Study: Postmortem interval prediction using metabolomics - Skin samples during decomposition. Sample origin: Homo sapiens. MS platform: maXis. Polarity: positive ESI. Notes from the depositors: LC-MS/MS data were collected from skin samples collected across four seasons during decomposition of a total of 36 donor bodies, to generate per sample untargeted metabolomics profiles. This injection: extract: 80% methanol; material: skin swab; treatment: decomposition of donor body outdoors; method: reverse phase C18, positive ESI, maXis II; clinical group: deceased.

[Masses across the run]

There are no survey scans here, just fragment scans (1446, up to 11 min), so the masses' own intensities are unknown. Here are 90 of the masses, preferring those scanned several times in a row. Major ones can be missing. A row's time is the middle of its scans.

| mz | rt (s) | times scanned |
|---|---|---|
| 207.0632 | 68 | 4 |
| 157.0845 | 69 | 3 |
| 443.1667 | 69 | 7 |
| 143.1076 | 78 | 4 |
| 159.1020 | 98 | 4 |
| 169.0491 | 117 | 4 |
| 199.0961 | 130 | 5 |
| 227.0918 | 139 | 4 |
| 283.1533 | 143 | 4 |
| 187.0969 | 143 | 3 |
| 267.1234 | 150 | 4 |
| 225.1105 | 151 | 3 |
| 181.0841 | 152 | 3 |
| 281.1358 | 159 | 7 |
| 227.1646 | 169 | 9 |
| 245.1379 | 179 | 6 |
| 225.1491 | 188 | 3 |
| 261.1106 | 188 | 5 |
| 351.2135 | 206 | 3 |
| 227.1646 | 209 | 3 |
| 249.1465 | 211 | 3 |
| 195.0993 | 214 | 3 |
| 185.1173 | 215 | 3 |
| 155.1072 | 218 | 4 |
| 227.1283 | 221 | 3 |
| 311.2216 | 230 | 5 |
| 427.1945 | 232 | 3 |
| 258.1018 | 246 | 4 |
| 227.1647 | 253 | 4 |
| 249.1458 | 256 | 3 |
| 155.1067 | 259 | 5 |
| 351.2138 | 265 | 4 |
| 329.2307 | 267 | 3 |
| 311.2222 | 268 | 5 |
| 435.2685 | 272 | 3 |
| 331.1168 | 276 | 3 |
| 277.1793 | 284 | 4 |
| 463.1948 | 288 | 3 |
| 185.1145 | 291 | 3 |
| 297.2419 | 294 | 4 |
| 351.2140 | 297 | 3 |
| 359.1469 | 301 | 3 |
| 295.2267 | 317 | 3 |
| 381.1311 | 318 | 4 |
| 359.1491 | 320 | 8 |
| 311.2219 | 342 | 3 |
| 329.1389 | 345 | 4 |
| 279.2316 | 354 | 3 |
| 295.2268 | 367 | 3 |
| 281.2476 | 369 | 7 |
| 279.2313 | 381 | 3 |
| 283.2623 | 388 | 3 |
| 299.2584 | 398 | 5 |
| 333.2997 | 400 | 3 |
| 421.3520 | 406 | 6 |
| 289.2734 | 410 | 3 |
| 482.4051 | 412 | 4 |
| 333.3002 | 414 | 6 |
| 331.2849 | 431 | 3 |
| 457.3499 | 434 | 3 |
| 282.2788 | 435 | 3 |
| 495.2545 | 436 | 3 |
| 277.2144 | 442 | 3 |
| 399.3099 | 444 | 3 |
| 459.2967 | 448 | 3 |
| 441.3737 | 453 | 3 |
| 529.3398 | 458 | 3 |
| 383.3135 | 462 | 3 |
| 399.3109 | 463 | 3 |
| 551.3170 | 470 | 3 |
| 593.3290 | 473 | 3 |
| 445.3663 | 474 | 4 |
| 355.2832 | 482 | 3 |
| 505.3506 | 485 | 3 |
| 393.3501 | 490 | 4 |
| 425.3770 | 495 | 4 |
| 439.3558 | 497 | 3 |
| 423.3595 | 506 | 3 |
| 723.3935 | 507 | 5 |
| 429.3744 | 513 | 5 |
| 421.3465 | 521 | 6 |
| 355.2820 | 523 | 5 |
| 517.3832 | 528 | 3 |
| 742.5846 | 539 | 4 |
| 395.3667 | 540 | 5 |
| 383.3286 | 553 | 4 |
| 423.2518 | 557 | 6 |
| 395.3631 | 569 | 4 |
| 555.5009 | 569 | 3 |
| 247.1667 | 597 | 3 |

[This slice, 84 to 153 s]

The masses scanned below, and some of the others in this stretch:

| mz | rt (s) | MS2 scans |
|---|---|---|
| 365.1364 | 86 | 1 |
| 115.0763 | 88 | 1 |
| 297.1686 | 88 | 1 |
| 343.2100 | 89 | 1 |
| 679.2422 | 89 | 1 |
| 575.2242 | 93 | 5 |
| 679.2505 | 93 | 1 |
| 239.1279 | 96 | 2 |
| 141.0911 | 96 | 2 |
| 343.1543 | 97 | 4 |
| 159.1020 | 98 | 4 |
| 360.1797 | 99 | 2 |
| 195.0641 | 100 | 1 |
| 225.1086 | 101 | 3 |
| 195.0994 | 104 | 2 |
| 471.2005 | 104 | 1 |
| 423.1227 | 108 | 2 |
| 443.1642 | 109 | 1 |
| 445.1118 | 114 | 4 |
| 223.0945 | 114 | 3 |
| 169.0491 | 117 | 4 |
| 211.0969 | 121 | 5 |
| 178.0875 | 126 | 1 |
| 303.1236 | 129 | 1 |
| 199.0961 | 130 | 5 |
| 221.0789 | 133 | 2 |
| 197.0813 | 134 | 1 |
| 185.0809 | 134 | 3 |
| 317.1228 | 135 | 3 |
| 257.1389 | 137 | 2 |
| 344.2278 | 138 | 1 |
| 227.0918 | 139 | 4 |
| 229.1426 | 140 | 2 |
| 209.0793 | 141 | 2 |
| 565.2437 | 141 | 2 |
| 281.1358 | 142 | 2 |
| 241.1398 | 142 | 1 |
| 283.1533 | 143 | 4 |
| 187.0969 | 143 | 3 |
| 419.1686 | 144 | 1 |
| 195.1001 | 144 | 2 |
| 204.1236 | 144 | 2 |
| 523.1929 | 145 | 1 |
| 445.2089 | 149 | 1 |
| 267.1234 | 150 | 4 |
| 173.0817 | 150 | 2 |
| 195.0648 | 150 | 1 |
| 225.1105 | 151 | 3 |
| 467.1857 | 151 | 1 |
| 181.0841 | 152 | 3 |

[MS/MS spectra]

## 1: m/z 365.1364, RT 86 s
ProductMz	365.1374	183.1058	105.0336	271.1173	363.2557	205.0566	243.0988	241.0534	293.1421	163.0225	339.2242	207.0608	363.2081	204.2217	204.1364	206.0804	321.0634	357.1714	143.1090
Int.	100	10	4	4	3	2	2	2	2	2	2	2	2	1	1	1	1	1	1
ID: Tentative composition C20H22NaO5+. This scan alone may not settle the call.

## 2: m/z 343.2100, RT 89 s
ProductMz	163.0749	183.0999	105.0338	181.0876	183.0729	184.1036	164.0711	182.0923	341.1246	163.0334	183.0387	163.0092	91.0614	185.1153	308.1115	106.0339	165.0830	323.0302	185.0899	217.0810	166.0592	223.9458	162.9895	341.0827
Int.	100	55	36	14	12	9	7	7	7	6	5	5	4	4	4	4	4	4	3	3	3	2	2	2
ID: The ion is C16H32NaO6+. This scan alone may not settle the call.

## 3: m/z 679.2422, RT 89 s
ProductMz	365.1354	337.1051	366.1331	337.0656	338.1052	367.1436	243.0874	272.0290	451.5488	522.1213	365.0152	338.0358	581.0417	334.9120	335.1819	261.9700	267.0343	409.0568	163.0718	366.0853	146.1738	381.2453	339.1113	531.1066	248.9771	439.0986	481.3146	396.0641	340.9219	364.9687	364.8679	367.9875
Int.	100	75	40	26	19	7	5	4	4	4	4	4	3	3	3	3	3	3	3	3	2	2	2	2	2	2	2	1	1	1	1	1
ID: Tentative composition C35H35N8O5S+. This scan alone may not settle the call.
Chance of each structure for C35H34N8O5S [M+H]+:
[C-]#[N+]C(=Cc1cc2c(s1)-c1ccc(N(C)CCOC(=O)NCc3ccc(COc4nc(N)nc5nc[nH]c45)cc3)cc1C2(C)C)C(=O)OC (19%)
COC(=O)C(C#N)=Cc1cc2c(s1)-c1ccc(N(C)CCOC(=O)NCc3ccc(COc4nc(N)nc5nc[nH]c45)cc3)cc1C2(C)C (9%)
something else (72%)

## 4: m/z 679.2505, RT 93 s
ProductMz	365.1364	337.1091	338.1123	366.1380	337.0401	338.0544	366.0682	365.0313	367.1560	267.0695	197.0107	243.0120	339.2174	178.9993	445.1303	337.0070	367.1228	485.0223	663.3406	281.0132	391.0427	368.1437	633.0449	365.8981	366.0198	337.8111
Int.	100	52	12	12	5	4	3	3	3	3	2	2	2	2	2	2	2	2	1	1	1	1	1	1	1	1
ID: Tentative composition C35H35N8O5S+. This scan alone may not settle the call.
Chance of each structure for C35H34N8O5S [M+H]+:
[C-]#[N+]C(=Cc1cc2c(s1)-c1ccc(N(C)CCOC(=O)NCc3ccc(COc4nc(N)nc5nc[nH]c45)cc3)cc1C2(C)C)C(=O)OC (19%)
COC(=O)C(C#N)=Cc1cc2c(s1)-c1ccc(N(C)CCOC(=O)NCc3ccc(COc4nc(N)nc5nc[nH]c45)cc3)cc1C2(C)C (6%)
something else (75%)

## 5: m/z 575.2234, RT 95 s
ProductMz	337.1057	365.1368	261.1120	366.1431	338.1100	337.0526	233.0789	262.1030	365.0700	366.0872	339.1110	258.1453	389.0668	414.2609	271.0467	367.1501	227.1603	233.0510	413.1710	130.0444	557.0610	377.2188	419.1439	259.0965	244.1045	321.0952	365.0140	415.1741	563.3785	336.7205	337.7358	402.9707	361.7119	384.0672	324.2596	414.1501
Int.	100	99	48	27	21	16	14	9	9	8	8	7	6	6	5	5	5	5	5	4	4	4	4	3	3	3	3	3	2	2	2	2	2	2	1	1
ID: Peaks explained: 389.0668 C20H14NaO7+, 367.1501 C20H24NaO5+, 271.0467 C11H11O8+. C31H36NaO9+; most likely C31H36O9 as [M+Na]+. No structure assigned.

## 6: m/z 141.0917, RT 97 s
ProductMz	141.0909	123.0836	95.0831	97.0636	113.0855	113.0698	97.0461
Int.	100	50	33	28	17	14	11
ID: The ion is C8H13O2+. This scan alone may not settle the call.

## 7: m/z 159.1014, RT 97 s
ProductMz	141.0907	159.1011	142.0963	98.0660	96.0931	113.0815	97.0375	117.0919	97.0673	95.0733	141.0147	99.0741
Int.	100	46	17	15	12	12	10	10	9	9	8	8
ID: Precursor loses H2O to 141.0907. Fragments: 141.0907 C8H13O2+, 117.0919 C6H13O2+. C8H15O3+; most likely C8H14O3 as [M+H]+. No structure assigned.
Chance of each structure for C8H14O3 [M+H]+:
4,4-dimethyl-2,3,8-trioxabicyclo[3.3.1]nonane, CC1(C)OOC2CC1CCO2 (10%)
1,6-dimethyl-7,8,9-trioxabicyclo[4.2.1]nonane, CC12CCCCC(C)(OO1)O2 (5%)
1,2,2-trimethyl-6,7,8-trioxabicyclo[3.2.1]octane, CC1(C)CCC2OOC1(C)O2 (3%)
something else (82%)

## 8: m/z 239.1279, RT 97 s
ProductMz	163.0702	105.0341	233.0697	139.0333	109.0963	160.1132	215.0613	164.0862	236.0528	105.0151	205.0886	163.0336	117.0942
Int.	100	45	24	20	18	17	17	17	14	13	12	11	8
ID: The ion is C13H19O4+. This scan alone may not settle the call. Much of the strong signal is not assigned to this ion.

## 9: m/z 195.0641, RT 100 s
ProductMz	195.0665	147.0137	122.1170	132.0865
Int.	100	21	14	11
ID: Tentative composition C10H11O4+. This scan alone may not settle the call.

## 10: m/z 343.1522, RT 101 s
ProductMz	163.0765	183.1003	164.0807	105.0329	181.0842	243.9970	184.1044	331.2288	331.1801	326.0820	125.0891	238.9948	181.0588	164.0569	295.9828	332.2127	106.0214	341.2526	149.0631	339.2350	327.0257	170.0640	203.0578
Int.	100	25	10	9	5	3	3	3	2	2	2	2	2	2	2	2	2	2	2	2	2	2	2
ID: Assigned ions: 183.1003 C10H15O3+, 181.0842 C10H13O3+, 163.0765 C10H11O2+, 105.0329 C7H5O+. Tentatively Di(propylene glycol) dibenzoate, CC(COCC(C)OC(=O)c1ccccc1)OC(=O)c1ccccc1 or a related isomer (C20H22O5, [M+H]+).
Chance of each structure for C20H22O5 [M+H]+:
Di(propylene glycol) dibenzoate, CC(COCC(C)OC(=O)c1ccccc1)OC(=O)c1ccccc1 (30%)
2-(2-benzoyloxypropoxy)propyl benzoate, CC(COC(=O)c1ccccc1)OCC(C)OC(=O)c1ccccc1 (20%)
3-(3-benzoyloxypropoxy)propyl benzoate, O=C(OCCCOCCCOC(=O)c1ccccc1)c1ccccc1 (10%)
3-(2-benzoyloxypropoxy)propyl benzoate, CC(COCCCOC(=O)c1ccccc1)OC(=O)c1ccccc1 (4%)
something else (36%)

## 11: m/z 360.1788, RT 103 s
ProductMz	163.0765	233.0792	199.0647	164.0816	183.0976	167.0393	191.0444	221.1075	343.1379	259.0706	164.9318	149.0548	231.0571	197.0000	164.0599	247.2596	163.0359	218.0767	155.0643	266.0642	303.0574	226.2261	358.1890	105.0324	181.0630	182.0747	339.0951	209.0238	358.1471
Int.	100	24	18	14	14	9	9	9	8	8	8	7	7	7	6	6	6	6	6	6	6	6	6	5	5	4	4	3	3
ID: Tentatively Di(propylene glycol) dibenzoate, CC(COCC(C)OC(=O)c1ccccc1)OC(=O)c1ccccc1 or a related isomer (C20H22O5, [M+NH4]+). This scan alone may not settle the call.
Chance of each structure for C20H22O5 [M+NH4]+:
Di(propylene glycol) dibenzoate, CC(COCC(C)OC(=O)c1ccccc1)OC(=O)c1ccccc1 (26%)
2-(2-benzoyloxypropoxy)propyl benzoate, CC(COC(=O)c1ccccc1)OCC(C)OC(=O)c1ccccc1 (9%)
2-(1-benzoyloxypropan-2-yloxy)propyl benzoate, CC(COC(=O)c1ccccc1)OC(C)COC(=O)c1ccccc1 (8%)
3-(3-benzoyloxypropoxy)propyl benzoate, O=C(OCCCOCCCOC(=O)c1ccccc1)c1ccccc1 (6%)
something else (51%)

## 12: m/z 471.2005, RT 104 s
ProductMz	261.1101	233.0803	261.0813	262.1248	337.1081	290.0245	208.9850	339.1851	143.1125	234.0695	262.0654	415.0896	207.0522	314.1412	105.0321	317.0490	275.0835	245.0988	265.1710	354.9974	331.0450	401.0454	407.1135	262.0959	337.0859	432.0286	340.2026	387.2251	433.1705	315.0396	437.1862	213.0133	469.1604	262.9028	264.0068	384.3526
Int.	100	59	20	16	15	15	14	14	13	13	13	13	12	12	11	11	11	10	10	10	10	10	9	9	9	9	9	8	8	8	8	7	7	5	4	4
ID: C24H32NaO8+; most likely C24H32O8 as [M+Na]+. No structure assigned. This scan alone may not settle the call.

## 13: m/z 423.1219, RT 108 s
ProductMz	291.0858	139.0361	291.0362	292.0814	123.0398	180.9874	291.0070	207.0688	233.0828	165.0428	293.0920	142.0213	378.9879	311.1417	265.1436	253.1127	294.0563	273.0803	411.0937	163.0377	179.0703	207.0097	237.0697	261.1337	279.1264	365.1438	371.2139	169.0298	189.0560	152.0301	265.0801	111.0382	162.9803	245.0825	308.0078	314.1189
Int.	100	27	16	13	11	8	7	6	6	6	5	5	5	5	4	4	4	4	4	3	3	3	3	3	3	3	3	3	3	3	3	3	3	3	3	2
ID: Tentative formulas, best first: C19H23N2O7S+, score 0.09.

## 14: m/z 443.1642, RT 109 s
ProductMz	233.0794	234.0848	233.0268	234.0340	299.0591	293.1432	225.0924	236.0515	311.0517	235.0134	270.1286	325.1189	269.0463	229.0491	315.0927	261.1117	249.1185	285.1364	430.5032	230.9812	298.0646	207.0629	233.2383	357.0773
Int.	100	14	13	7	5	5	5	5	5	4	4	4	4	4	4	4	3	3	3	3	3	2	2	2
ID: Tentative composition C22H28NaO8+. This scan alone may not settle the call.

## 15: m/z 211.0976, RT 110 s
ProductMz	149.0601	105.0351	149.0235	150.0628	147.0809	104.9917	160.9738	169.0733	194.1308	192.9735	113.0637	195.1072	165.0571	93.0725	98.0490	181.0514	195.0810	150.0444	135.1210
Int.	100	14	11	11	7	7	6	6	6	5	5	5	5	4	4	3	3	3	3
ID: Likely 2-(2-Hydroxyethoxy)ethyl benzoate, O=C(OCCOCCO)c1ccccc1 (C11H14O4, [M+H]+). Class: Benzene and substituted derivatives. This scan alone may not settle the call.
Chance of each structure for C11H14O4 [M+H]+:
2-(2-Hydroxyethoxy)ethyl benzoate, O=C(OCCOCCO)c1ccccc1 (71%)
something else (29%)

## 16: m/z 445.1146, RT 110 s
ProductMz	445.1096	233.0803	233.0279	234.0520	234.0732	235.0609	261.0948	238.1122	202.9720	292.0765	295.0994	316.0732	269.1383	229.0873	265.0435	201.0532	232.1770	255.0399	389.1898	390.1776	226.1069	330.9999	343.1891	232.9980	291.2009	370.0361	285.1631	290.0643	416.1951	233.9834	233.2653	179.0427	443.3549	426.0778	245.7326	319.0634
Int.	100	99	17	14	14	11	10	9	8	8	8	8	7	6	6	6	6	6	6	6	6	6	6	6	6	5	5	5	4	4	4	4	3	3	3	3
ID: C20H22NaO10+; most likely C20H22O10 as [M+Na]+. No structure assigned. This ion alone may not settle the call.

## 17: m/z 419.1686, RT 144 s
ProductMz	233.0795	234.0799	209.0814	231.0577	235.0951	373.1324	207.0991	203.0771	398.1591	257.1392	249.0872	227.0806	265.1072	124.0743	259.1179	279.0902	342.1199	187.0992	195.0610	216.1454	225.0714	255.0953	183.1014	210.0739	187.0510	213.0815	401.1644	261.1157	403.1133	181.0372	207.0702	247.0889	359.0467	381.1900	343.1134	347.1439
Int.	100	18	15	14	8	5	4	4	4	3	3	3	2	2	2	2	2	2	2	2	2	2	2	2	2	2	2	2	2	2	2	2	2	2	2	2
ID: Tentative formulas, best first: C20H24FN4O5+, score 0.80. Top candidate: [M+H]+ of C20H23FN4O5.

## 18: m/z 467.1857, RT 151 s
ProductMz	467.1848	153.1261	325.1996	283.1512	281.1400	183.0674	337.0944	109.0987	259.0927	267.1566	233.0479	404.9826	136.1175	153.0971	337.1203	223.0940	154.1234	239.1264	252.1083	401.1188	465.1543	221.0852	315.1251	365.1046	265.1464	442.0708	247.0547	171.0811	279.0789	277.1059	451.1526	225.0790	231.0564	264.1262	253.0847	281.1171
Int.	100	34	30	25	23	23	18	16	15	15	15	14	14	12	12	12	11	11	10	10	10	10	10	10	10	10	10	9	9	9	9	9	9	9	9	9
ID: Tentative composition C21H32NaO10+. This ion alone may not settle the call.

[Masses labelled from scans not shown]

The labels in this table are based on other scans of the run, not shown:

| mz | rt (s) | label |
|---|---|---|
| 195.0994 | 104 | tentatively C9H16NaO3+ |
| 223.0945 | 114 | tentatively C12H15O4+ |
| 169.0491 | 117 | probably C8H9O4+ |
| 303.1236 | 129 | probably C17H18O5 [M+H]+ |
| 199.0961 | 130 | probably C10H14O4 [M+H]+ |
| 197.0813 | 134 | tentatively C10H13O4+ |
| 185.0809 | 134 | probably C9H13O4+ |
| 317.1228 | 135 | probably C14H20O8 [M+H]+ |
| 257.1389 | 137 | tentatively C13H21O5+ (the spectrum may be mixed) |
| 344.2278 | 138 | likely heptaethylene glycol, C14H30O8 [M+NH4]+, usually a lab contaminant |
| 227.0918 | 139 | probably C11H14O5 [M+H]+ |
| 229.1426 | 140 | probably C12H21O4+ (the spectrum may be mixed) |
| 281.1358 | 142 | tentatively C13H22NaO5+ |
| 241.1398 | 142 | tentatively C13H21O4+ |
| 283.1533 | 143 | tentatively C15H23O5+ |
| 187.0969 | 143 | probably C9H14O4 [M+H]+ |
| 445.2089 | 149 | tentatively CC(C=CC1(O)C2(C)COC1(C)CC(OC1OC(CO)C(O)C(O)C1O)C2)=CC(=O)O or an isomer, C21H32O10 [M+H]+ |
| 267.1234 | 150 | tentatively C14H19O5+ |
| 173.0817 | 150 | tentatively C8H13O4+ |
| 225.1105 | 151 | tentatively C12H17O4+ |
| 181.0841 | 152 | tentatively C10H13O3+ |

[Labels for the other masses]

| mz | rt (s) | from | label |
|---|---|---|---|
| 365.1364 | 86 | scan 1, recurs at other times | tentatively C20H22NaO5+ (perhaps background, or a peak's tail) |
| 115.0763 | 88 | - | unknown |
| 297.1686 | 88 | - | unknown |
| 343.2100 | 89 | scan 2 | probably C16H32NaO6+ |
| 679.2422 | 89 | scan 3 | tentatively C35H35N8O5S+ |
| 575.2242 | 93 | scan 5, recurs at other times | probably C31H36O9 [M+Na]+ (perhaps background, or a peak's tail) |
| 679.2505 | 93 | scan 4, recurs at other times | tentatively C35H35N8O5S+ (perhaps background, or a peak's tail) |
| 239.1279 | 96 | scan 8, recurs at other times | probably C13H19O4+ (the spectrum may be mixed) (perhaps background, or a peak's tail) |
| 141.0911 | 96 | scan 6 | probably C8H13O2+ |
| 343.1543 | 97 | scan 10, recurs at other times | tentatively Di(propylene glycol) dibenzoate or an isomer, C20H22O5 [M+H]+, usually a lab contaminant (perhaps background, or a peak's tail) |
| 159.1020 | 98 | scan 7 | probably C8H14O3 [M+H]+ |
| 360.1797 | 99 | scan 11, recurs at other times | tentatively Di(propylene glycol) dibenzoate or an isomer, C20H22O5 [M+NH4]+, usually a lab contaminant (perhaps background, or a peak's tail) |
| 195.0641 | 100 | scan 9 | tentatively C10H11O4+ |
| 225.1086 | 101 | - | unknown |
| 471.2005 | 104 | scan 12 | probably C24H32O8 [M+Na]+ |
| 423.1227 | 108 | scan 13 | unknown |
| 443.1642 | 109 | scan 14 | tentatively C22H28NaO8+ |
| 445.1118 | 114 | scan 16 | probably C20H22O10 [M+Na]+ |
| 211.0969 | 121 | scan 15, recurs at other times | likely 2-(2-Hydroxyethoxy)ethyl benzoate, C11H14O4 [M+H]+, usually a lab contaminant (perhaps background, or a peak's tail) |
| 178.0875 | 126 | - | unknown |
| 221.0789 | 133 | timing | probably [M+Na]+ of the molecule that gives 199.0961 (C10H14O4) |
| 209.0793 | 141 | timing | probably [M+Na]+ of the molecule that gives 187.0969 (C9H14O4) |
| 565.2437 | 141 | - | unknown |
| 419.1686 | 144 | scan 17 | unknown |
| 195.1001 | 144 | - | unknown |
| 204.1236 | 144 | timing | probably [M+NH4]+ of the molecule that gives 187.0969 (C9H14O4) |
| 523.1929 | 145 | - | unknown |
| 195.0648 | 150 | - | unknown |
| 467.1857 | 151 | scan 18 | tentatively C21H32NaO10+ |

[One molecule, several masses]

- At 130 s, 2 masses probably come from one molecule, C10H14O4: 199.0961 [M+H]+ and 221.0789 [M+Na]+.
- At 143 s, 3 masses probably come from one molecule, C9H14O4: 187.0969 [M+H]+, 209.0793 [M+Na]+ and 204.1236 [M+NH4]+.